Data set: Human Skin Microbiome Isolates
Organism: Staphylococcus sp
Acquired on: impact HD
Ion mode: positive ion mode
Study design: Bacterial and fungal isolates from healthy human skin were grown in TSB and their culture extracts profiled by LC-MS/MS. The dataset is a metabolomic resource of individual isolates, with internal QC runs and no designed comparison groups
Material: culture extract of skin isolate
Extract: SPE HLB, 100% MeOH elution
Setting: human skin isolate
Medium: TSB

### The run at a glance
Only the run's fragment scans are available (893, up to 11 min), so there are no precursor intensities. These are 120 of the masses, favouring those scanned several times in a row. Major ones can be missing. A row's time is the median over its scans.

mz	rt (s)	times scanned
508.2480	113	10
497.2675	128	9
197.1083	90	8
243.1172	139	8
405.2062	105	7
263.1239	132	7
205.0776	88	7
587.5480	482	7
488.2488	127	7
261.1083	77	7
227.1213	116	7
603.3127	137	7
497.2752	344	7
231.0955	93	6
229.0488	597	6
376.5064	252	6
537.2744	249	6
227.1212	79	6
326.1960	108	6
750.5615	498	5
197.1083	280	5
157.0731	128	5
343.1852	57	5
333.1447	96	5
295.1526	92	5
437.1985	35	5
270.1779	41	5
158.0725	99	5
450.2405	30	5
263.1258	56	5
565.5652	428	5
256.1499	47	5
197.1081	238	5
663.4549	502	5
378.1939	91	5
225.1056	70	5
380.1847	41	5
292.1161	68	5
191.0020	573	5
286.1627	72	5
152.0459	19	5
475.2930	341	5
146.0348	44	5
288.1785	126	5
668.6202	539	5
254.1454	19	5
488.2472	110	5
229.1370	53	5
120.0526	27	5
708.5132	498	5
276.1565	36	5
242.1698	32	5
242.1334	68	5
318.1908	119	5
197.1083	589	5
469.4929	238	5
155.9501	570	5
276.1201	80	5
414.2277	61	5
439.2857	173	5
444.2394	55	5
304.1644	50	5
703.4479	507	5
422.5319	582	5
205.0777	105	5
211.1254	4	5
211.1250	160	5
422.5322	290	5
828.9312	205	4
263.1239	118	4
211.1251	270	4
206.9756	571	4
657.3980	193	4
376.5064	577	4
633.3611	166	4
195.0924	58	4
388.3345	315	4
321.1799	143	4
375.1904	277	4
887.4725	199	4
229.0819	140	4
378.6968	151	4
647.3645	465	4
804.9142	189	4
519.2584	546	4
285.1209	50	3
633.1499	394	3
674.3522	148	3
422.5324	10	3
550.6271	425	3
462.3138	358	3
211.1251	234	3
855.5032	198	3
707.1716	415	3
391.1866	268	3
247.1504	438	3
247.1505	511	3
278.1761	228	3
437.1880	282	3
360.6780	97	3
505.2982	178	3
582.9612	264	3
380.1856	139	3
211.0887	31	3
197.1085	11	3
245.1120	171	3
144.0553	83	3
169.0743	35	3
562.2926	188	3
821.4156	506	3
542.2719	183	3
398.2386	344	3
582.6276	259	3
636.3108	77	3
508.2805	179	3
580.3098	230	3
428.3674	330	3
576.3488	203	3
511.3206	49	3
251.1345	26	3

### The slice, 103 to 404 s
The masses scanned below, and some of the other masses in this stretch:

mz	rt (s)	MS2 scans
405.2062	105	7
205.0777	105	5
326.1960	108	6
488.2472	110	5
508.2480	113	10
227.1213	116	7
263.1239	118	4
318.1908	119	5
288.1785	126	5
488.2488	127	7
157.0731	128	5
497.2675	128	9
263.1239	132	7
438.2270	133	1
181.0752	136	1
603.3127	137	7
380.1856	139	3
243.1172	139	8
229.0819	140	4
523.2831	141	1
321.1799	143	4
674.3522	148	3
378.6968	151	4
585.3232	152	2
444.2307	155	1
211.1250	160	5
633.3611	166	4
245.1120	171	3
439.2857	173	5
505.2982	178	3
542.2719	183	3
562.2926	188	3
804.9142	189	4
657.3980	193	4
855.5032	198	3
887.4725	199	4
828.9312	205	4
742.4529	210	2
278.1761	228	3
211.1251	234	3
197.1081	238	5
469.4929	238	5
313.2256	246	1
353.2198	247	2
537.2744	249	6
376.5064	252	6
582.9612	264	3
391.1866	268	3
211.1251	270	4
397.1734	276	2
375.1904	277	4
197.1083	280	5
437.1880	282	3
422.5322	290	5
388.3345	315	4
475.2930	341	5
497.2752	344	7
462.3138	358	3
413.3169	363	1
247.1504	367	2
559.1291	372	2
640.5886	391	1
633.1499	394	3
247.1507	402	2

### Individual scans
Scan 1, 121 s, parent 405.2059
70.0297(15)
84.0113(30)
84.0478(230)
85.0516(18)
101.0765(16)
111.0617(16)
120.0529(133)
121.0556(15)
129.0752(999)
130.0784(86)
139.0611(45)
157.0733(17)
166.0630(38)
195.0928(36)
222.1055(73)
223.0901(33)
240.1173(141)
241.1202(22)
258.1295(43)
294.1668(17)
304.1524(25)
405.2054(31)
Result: Reads as magnesium adduct ion (MgC14H34N2O8Na+).

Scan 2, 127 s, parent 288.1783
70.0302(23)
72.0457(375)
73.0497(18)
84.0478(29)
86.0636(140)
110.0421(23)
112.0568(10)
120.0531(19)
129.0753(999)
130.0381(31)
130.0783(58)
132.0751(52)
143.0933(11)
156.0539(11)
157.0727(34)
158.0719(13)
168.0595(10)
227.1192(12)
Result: Reads as magnesium adduct ion (MgC13H28O5+).

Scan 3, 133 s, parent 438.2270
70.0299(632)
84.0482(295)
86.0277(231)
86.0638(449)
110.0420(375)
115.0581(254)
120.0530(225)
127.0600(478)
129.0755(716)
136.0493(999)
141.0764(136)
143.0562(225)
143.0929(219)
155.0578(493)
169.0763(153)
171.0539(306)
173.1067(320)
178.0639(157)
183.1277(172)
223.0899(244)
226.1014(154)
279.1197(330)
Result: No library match. No confident formula. By mass alone: 173.1067 C11H13N2+, 169.0763 C11H9N2+, 143.0929 C5H11N4O+.

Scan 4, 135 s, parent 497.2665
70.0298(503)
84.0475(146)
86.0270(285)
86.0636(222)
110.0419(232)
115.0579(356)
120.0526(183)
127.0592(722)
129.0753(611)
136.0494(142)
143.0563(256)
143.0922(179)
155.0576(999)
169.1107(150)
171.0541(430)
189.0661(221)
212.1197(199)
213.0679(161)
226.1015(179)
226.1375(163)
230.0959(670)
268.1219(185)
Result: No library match. No confident formula. By mass alone: 143.0922 C5H11N4O+.

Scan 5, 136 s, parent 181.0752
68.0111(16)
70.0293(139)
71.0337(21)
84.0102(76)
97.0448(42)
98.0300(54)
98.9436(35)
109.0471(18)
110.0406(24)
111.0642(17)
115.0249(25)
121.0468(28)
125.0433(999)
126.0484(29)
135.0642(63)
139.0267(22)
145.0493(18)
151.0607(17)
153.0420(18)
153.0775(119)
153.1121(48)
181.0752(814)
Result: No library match. No confident formula.

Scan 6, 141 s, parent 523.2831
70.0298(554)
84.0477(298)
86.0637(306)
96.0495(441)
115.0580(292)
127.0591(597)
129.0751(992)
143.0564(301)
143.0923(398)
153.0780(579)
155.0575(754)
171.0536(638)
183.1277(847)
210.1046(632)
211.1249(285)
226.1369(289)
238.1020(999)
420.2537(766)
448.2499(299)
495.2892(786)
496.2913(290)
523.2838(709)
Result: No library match. No confident formula. Neutral losses: C2H5NO2 to 448.2499. By mass alone: 143.0923 C5H11N4O+.

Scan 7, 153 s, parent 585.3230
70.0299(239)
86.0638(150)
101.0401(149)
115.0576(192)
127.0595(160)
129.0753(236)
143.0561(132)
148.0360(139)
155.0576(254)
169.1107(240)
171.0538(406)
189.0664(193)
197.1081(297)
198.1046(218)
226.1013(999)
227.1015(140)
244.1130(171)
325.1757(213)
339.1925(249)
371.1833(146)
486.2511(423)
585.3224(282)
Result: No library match. No confident formula.

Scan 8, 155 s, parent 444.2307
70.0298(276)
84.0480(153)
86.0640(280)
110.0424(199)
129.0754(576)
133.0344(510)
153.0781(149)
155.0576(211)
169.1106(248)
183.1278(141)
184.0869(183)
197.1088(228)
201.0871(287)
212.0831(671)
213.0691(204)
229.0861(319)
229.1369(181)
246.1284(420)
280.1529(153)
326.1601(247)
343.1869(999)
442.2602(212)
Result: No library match. No confident formula.

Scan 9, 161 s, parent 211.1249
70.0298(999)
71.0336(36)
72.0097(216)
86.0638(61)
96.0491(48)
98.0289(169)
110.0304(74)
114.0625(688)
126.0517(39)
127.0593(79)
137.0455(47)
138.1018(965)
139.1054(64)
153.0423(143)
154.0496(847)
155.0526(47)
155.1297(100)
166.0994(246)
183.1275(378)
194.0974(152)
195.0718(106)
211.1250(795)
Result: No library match. No confident formula. Neutral losses: NH3 to 194.0974.

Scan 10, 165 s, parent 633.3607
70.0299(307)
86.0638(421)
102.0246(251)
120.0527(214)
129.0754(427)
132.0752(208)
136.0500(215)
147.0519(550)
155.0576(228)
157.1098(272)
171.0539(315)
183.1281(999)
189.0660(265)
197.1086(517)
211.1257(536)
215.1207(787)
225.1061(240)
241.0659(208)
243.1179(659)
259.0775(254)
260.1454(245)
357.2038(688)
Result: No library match. No confident formula. By mass alone: 136.0500 C6H6N3O+.

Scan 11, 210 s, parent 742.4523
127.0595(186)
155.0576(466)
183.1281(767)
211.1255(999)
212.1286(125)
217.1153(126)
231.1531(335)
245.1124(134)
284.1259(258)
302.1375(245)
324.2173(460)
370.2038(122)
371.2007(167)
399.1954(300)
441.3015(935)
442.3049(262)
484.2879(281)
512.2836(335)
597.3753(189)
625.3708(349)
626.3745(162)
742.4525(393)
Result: Best ion formula, uncertain: C38H60N7O8+. The call may need more than this one scan.
Chance of each structure for C38H59N7O8 [M+H]+: CCC(C)C(NC(=O)C(NC(=O)C1CCCN1C(=O)C(Cc1ccccc1)NC(=O)C1CCCN1C(=O)CN)C(C)CC)C(=O)NC(C(=O)O)C(C)C, p=0.11; CCC(C)C(NC(=O)C1CCCN1C(=O)C(Cc1ccccc1)NC(=O)C1CCCN1C(=O)CN)C(=O)NC(CC(C)C)C(=O)NC(C(=O)O)C(C)C, p=0.06; not listed, p=0.83

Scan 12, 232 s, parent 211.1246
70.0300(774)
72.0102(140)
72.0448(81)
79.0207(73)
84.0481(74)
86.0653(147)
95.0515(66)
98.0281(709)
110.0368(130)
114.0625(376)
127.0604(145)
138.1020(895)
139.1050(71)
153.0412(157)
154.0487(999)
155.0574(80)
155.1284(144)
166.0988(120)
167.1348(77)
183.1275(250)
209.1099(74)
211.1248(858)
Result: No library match. No confident formula.

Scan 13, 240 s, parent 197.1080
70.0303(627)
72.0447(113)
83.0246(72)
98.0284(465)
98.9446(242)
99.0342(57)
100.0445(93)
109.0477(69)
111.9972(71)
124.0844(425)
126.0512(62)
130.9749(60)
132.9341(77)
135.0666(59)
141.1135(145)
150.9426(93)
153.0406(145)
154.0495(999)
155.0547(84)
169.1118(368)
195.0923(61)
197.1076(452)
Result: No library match. No confident formula. Neutral losses: CO to 169.1118.

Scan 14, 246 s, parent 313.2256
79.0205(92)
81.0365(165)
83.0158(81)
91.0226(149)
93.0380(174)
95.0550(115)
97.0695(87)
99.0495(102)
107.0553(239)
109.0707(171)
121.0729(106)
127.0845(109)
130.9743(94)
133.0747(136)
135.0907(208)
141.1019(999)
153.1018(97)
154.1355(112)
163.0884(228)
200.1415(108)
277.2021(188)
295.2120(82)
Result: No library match. No confident formula. By mass alone: 153.1018 C8H13N2O+, 141.1019 C7H13N2O+.

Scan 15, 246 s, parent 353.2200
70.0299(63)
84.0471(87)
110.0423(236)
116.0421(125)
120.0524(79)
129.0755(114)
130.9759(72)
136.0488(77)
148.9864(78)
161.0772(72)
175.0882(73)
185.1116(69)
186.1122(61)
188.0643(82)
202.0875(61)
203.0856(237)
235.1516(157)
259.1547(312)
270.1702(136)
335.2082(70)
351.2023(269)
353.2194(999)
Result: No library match. No confident formula. Neutral losses: H2O to 335.2082.

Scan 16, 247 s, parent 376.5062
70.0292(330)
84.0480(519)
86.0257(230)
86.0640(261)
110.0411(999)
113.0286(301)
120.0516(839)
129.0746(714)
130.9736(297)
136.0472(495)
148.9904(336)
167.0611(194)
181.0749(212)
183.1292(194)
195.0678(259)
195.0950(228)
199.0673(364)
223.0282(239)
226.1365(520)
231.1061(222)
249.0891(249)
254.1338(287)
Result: Reads as inorganic or metal-containing ion. This scan alone may not settle the call.

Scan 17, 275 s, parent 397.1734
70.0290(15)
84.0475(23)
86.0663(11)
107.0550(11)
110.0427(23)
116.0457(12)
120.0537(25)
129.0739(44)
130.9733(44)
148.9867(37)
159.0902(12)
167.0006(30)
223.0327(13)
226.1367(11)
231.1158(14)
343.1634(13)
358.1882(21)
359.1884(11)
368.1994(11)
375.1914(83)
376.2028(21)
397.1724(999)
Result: Best ion formula, uncertain: C20H26N2NaO5+. This scan alone may not settle the call.

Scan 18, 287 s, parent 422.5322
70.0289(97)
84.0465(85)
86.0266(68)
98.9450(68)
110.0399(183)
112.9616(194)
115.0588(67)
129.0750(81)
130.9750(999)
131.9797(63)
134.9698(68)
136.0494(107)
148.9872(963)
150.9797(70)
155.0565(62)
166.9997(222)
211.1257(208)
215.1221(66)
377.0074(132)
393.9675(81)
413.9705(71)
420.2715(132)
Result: Reads as inorganic or metal-containing ion.

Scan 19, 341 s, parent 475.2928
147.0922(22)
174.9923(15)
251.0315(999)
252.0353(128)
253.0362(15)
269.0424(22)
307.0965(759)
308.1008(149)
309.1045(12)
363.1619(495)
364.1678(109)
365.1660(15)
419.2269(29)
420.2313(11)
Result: Best ion formula, uncertain: C26H35N8O+. This ion alone may not settle the call. Much of the strong signal is not assigned to this ion.

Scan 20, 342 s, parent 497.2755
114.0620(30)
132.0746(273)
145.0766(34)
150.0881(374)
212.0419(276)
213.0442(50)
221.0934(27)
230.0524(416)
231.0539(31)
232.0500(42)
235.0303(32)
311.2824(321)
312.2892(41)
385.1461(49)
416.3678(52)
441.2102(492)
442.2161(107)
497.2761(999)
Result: Best ion formula, uncertain: C26H34N8NaO+. This scan alone may not settle the call.

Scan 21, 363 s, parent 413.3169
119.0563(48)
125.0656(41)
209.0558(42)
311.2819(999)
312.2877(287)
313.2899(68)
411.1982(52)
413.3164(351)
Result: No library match. Ranked ion formulas (unconfirmed): C26H41N2O2+ 0.35.

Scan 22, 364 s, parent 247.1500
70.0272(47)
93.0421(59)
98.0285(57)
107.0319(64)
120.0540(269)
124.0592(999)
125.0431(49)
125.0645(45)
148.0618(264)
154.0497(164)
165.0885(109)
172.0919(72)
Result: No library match. No confident formula.

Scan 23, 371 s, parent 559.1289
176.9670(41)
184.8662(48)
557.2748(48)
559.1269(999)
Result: Best ion formula, uncertain: C26H25ClN6NaO3S+. This scan alone may not settle the call.

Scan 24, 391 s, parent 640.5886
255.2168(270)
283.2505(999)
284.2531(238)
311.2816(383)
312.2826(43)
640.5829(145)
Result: Best ion formula, uncertain: C39H78NO5+.

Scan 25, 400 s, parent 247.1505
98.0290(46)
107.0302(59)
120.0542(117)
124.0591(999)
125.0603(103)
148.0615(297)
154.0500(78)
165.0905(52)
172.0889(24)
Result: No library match. No confident formula.

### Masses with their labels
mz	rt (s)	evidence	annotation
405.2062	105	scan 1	probably a magnesium adduct ion
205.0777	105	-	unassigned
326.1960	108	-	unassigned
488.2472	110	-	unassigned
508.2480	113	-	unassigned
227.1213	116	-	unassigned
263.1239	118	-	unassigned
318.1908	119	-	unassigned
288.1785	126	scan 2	probably a magnesium adduct ion
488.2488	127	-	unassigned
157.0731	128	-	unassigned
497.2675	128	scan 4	unassigned
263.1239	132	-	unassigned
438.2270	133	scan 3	unassigned
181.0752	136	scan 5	unassigned
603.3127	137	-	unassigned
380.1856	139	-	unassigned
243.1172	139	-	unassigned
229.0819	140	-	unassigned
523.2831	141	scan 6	unassigned
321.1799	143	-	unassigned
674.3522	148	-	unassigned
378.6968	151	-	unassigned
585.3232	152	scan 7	unassigned
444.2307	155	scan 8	unassigned
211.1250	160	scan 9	unassigned
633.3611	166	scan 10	unassigned
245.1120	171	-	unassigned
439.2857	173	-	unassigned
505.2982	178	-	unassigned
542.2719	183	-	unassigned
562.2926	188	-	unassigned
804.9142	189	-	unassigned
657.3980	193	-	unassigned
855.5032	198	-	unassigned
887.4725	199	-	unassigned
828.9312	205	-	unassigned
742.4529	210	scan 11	tentatively C38H60N7O8+
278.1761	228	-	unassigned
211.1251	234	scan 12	unassigned
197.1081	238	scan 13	unassigned
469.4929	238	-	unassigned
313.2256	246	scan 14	unassigned
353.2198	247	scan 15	unassigned
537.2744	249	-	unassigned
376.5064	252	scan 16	probably an inorganic or metal-containing ion
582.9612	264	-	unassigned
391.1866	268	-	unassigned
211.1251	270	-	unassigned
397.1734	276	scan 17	tentatively C20H26N2NaO5+
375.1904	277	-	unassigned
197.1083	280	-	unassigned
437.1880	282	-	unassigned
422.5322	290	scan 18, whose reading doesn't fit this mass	unassigned
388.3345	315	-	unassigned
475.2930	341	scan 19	tentatively C26H35N8O+ (the spectrum may be mixed)
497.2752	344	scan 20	tentatively C26H34N8NaO+
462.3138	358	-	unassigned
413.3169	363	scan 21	unassigned
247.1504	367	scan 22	unassigned
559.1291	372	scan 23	tentatively C26H25ClN6NaO3S+
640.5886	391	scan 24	tentatively C39H78NO5+
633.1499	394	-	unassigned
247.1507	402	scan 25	unassigned